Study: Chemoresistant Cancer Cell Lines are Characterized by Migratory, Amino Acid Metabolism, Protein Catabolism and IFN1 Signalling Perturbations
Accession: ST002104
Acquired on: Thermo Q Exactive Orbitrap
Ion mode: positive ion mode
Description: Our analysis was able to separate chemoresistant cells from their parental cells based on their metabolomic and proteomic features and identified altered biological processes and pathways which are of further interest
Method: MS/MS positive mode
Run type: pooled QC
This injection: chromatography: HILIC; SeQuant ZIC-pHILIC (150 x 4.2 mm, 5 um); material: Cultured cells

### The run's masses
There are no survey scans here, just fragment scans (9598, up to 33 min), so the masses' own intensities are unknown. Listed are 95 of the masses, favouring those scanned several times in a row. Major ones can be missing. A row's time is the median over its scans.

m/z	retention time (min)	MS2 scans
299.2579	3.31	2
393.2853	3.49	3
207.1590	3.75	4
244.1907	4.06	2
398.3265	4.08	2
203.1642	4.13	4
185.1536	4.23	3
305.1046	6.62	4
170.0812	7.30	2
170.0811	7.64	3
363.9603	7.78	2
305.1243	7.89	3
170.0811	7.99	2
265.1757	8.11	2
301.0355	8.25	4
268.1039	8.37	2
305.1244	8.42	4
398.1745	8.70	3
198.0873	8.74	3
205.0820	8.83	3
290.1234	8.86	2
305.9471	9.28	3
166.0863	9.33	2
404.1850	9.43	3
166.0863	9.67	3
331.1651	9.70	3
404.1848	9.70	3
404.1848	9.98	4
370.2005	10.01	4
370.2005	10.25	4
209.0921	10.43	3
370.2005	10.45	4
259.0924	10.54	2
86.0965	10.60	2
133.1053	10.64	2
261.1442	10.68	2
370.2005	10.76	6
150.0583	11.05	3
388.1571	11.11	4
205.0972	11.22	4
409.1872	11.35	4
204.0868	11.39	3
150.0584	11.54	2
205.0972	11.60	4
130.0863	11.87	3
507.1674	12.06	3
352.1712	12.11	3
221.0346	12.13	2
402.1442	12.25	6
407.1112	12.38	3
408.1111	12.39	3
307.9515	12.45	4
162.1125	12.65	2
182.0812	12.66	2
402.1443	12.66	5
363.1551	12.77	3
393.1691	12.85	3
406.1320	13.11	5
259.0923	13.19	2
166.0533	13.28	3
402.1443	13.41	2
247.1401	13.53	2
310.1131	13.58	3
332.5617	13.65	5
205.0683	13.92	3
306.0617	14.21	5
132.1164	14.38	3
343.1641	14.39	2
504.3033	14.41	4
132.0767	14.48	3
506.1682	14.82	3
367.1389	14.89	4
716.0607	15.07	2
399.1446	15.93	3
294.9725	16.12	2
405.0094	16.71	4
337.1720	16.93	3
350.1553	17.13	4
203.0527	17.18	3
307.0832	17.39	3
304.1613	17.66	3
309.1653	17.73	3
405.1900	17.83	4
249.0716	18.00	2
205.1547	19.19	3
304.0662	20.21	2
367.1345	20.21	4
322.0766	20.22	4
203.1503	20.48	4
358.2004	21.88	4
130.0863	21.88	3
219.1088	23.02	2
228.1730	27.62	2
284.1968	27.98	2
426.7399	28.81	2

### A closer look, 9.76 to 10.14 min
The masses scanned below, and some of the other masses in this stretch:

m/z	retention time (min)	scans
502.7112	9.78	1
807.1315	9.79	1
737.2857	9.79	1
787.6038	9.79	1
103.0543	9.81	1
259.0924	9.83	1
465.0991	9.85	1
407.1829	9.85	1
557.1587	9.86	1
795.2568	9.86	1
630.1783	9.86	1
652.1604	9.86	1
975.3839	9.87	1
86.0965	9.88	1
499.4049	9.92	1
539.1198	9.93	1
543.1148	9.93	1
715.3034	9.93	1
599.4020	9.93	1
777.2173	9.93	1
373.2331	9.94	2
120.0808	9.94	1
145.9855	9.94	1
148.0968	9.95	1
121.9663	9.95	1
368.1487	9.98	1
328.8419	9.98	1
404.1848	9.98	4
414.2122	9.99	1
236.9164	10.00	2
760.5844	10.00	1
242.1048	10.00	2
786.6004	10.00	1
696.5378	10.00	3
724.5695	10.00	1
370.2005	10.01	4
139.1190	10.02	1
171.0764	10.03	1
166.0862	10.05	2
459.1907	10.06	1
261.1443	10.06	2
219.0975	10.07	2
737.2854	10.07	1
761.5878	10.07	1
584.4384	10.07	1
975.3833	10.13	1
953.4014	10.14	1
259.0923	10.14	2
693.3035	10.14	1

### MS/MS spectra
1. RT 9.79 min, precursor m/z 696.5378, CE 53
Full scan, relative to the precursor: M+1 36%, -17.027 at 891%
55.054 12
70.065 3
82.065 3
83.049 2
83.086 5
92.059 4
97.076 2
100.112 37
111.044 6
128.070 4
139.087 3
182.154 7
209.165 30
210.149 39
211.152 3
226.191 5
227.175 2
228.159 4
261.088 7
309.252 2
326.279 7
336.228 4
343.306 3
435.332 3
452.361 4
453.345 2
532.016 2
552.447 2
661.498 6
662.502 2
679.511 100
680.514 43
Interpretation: Tentatively O=C1CCCCC(=O)NCCCCCCNC(=O)CCCCC(=O)NCCCCCCNC(=O)CCCCC(=O)NCCCCCCN1 or a related isomer (C36H66N6O6, [M+NH4]+). Estimated probability 0.51.
Candidates for C36H66N6O6 [M+NH4]+, with the chance of each:
O=C1CCCCC(=O)NCCCCCCNC(=O)CCCCC(=O)NCCCCCCNC(=O)CCCCC(=O)NCCCCCCN1: 0.36
none of these: 0.64
Assigned peaks:
55.054 C4H7+
83.086 C6H11+
100.112 C6H14N+
111.044 C6H7O2+
128.070 C6H10NO2+
182.154 C11H20NO+
209.165 C12H21N2O+
210.149 C12H20NO2+
226.191 C12H24N3O+
336.228 C18H30N3O3+
679.511 C36H67N6O6+

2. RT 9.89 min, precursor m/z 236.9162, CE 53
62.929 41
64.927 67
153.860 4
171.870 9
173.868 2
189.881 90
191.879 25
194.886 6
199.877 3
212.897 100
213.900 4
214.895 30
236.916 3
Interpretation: Reads as inorganic or metal-containing ion. Estimated probability 0.80.

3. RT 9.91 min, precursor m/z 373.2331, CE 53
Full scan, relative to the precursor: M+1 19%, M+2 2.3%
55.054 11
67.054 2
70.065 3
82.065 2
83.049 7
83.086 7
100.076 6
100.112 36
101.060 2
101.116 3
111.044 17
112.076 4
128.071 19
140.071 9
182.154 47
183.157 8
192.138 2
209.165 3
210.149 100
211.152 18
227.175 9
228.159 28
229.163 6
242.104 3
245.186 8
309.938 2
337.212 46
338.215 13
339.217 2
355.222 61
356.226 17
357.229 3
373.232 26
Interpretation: Ion formula C18H33N2O6+; adduct and structure open. Estimated probability 0.98.
Assigned peaks:
55.054 C4H7+
83.049 C5H7O+
83.086 C6H11+
100.076 C5H10NO+
100.112 C6H14N+
111.044 C6H7O2+
112.076 C6H10NO+
128.071 C6H10NO2+
140.071 C7H10NO2+
182.154 C11H20NO+
210.149 C12H20NO2+
227.175 C12H23N2O2+
228.159 C12H22NO3+
245.186 C12H25N2O3+
337.212 C18H29N2O4+
355.222 C18H31N2O5+
373.232 C18H33N2O6+ precursor

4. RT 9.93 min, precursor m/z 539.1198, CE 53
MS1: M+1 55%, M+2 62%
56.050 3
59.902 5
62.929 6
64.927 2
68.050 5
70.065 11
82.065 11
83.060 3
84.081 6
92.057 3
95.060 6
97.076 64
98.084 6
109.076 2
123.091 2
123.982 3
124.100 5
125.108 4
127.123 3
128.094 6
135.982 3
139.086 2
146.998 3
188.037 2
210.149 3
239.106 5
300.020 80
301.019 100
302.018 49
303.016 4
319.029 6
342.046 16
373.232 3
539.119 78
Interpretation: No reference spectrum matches. Formula: undetermined. Small ions: 97.076 C5H9N2+, 95.060 C5H7N2+, 84.081 C5H10N+, 82.065 C5H8N+, 70.065 C4H8N+.

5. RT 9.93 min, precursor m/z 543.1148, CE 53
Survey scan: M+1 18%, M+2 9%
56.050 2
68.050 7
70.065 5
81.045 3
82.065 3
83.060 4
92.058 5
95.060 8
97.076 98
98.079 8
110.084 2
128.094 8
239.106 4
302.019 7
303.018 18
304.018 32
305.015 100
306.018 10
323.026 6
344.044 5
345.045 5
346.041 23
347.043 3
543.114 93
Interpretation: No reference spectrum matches. Formula: undetermined. Small ions: 97.076 C5H9N2+, 95.060 C5H7N2+, 70.065 C4H8N+, 68.050 C4H6N+.

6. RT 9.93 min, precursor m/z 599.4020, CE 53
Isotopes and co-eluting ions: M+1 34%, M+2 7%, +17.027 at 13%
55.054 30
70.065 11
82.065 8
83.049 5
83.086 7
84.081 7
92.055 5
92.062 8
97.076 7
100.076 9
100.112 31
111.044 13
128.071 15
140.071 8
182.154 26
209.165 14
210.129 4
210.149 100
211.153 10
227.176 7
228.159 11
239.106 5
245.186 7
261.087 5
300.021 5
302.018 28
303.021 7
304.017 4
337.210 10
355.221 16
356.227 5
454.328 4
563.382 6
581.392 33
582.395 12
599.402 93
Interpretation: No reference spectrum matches. Formula: undetermined. Precursor loses H2O to 581.392. Small ions: 140.071 C7H10NO2+, 128.071 C6H10NO2+, 111.044 C6H7O2+, 100.112 C6H14N+, 100.076 C5H10NO+, 97.076 C5H9N2+, 84.081 C5H10N+, 83.086 C6H11+, 83.049 C5H7O+, 82.065 C5H8N+, 70.065 C4H8N+, 55.054 C4H7+.

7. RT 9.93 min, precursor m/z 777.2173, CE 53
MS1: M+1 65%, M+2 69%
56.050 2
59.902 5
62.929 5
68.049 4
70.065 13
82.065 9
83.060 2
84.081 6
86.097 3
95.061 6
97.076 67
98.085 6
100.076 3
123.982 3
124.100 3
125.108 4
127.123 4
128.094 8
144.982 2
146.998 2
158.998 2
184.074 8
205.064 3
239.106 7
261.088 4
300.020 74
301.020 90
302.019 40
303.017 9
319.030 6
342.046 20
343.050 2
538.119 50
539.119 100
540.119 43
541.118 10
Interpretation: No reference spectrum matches. Formula: undetermined. Small ions: 97.076 C5H9N2+, 95.061 C5H7N2+, 84.081 C5H10N+, 82.065 C5H8N+, 70.065 C4H8N+.

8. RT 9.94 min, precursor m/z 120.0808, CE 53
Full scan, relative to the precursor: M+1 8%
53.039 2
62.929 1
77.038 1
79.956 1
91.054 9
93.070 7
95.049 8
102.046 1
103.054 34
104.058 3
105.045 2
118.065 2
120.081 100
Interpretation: Ion formula C8H10N+; adduct and structure open. Estimated probability 1.00.
Assigned peaks:
53.039 C4H5+
91.054 C7H7+
93.070 C7H9+
103.054 C8H7+
120.081 C8H10N+ precursor

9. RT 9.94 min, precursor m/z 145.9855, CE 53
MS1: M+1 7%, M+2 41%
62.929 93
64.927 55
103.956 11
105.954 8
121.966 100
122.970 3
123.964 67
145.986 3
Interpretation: Reads as inorganic or metal-containing ion. Estimated probability 0.80.

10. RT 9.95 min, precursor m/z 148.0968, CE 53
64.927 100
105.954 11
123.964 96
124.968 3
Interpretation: Ion formula probably C6H14NO3+. The call may need more than this one scan. Much of the strong signal is not assigned to this ion. The spectrum may be mixed.

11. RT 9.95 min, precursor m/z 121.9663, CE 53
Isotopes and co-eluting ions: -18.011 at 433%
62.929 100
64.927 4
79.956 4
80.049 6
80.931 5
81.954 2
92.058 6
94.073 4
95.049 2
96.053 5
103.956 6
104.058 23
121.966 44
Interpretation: Reads as inorganic or metal-containing ion. Estimated probability 0.80.

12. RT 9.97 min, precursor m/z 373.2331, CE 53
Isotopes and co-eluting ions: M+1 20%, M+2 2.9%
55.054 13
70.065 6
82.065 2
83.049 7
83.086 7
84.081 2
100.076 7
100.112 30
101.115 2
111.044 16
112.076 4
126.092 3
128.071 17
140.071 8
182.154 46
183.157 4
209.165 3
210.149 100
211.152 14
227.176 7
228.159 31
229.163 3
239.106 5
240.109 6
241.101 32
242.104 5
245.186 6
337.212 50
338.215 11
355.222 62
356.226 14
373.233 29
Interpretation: Ion formula C18H33N2O6+; adduct and structure open. Estimated probability 0.98.
Assigned peaks:
55.054 C4H7+
70.065 C4H8N+
83.049 C5H7O+
83.086 C6H11+
100.076 C5H10NO+
100.112 C6H14N+
111.044 C6H7O2+
128.071 C6H10NO2+
140.071 C7H10NO2+
182.154 C11H20NO+
210.149 C12H20NO2+
227.176 C12H23N2O2+
228.159 C12H22NO3+
245.186 C12H25N2O3+
337.212 C18H29N2O4+
355.222 C18H31N2O5+
373.233 C18H33N2O6+ precursor

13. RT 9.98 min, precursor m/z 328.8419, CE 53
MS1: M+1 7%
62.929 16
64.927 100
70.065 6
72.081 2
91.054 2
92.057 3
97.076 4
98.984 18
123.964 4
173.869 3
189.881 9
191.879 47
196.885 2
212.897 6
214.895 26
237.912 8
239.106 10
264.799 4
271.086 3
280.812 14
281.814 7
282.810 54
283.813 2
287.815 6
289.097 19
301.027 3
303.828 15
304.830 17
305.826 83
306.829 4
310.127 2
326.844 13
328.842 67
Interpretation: Reads as inorganic or metal-containing ion. Estimated probability 0.80.

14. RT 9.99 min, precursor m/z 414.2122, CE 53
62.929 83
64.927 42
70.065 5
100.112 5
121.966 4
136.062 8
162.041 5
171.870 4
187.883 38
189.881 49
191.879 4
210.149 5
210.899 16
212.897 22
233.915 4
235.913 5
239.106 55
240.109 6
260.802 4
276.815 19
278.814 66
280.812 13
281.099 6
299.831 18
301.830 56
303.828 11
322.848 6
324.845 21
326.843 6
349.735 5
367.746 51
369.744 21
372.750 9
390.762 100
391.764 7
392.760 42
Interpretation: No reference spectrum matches. Formula: undetermined. Small ions: 162.041 C6H4N5O+, 136.062 C5H6N5+, 70.065 C4H8N+. The spectrum may be mixed.

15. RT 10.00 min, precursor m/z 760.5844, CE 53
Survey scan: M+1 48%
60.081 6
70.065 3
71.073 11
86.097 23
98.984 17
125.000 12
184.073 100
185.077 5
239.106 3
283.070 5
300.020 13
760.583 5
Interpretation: Lipid: PC 34:1 (C42H82NO8P, [M+H]+).
Assigned peaks:
60.081 C3H10N+
86.097 C5H12N+
98.984 H4O4P+
125.000 C2H6O4P+
184.073 C5H15NO4P+
760.583 C42H83NO8P+ precursor

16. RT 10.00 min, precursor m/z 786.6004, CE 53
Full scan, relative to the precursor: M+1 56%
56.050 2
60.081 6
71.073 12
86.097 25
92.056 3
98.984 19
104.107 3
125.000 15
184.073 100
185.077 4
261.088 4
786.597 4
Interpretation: [M+H]+ of PC 36:2, C44H84NO8P (rule-based lipid annotation).
Assigned peaks:
60.081 C3H10N+
86.097 C5H12N+
98.984 H4O4P+
125.000 C2H6O4P+
184.073 C5H15NO4P+
786.597 C44H85NO8P+ precursor

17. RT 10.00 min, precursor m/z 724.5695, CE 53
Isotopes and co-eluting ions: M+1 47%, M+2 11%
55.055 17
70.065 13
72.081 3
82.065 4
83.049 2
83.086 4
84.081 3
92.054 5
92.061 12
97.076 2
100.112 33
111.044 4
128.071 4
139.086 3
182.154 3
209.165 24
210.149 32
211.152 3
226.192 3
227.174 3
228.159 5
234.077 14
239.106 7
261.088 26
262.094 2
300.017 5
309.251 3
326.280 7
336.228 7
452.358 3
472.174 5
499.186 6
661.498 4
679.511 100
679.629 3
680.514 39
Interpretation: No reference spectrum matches. Formula: undetermined. Precursor loses C2H7N to 679.511. Small ions: 100.112 C6H14N+, 70.065 C4H8N+, 55.055 C4H7+.

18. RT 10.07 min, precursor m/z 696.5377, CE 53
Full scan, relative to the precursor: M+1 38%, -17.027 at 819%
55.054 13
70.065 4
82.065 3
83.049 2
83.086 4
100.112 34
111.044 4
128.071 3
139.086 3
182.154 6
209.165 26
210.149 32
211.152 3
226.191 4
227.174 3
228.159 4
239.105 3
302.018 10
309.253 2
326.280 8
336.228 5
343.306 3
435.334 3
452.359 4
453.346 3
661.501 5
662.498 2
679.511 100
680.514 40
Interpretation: Tentatively O=C1CCCCC(=O)NCCCCCCNC(=O)CCCCC(=O)NCCCCCCNC(=O)CCCCC(=O)NCCCCCCN1 or a related isomer (C36H66N6O6, [M+NH4]+). Estimated probability 0.51.
Candidates for C36H66N6O6 [M+NH4]+, with the chance of each:
O=C1CCCCC(=O)NCCCCCCNC(=O)CCCCC(=O)NCCCCCCNC(=O)CCCCC(=O)NCCCCCCN1: 0.36
none of these: 0.64
Assigned peaks:
55.054 C4H7+
70.065 C4H8N+
83.086 C6H11+
100.112 C6H14N+
111.044 C6H7O2+
182.154 C11H20NO+
209.165 C12H21N2O+
210.149 C12H20NO2+
226.191 C12H24N3O+
228.159 C12H22NO3+
326.280 C18H36N3O2+
336.228 C18H30N3O3+
661.501 C36H65N6O5+
679.511 C36H67N6O6+

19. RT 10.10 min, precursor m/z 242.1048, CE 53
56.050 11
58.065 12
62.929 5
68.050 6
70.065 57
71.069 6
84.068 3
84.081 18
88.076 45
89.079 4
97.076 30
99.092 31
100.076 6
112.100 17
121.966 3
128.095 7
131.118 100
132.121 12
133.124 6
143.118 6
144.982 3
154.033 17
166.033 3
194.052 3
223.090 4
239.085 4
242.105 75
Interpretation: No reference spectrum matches. Formula: undetermined. Small ions: 100.076 C5H10NO+, 99.092 C5H11N2+, 97.076 C5H9N2+, 88.076 C4H10NO+, 84.081 C5H10N+, 70.065 C4H8N+, 68.050 C4H6N+, 58.065 C3H8N+, 56.050 C3H6N+. Often a marker: 84.081 (lysine or pipecolate immonium), 70.065 (proline immonium); isomers are possible.

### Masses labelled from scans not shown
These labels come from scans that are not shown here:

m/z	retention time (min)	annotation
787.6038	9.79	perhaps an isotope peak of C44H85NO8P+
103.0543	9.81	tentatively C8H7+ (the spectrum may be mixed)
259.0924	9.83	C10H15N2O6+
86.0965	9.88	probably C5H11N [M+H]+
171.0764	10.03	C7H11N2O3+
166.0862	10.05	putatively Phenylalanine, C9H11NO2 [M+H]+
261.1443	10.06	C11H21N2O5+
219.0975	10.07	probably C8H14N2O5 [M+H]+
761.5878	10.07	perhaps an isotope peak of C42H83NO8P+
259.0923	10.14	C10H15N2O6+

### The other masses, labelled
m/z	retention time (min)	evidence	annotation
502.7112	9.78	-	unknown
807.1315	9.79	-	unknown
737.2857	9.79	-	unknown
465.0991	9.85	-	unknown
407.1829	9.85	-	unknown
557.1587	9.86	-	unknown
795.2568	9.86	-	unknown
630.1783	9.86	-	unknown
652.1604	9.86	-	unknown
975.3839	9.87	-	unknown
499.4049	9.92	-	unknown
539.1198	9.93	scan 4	unknown
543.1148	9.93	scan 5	unknown
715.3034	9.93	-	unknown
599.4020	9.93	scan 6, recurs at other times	unknown (perhaps background, or a peak's tail)
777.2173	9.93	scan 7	unknown
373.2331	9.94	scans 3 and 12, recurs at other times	C18H33N2O6+ (perhaps background, or a peak's tail)
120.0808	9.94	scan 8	C8H10N+
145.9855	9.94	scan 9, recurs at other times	probably an inorganic or metal-containing ion (perhaps background, or a peak's tail)
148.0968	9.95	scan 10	tentatively C6H14NO3+ (the spectrum may be mixed)
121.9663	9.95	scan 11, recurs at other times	probably an inorganic or metal-containing ion (perhaps background, or a peak's tail)
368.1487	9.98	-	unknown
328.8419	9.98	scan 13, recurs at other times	probably an inorganic or metal-containing ion (perhaps background, or a peak's tail)
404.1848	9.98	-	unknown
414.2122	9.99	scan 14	unknown
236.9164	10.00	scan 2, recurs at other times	probably an inorganic or metal-containing ion (perhaps background, or a peak's tail)
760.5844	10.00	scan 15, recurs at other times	PC 34:1, C42H82NO8P [M+H]+ (perhaps background, or a peak's tail)
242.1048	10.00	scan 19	unknown
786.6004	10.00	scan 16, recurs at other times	PC 36:2, C44H84NO8P [M+H]+ (perhaps background, or a peak's tail)
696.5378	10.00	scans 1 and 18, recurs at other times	tentatively O=C1CCCCC(=O)NCCCCCCNC(=O)CCCCC(=O)NCCCCCCNC(=O)CCCCC(=O)NCCCCCCN1 or an isomer, C36H66N6O6 [M+NH4]+, usually a lab contaminant (perhaps background, or a peak's tail)
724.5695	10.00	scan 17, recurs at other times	unknown (perhaps background, or a peak's tail)
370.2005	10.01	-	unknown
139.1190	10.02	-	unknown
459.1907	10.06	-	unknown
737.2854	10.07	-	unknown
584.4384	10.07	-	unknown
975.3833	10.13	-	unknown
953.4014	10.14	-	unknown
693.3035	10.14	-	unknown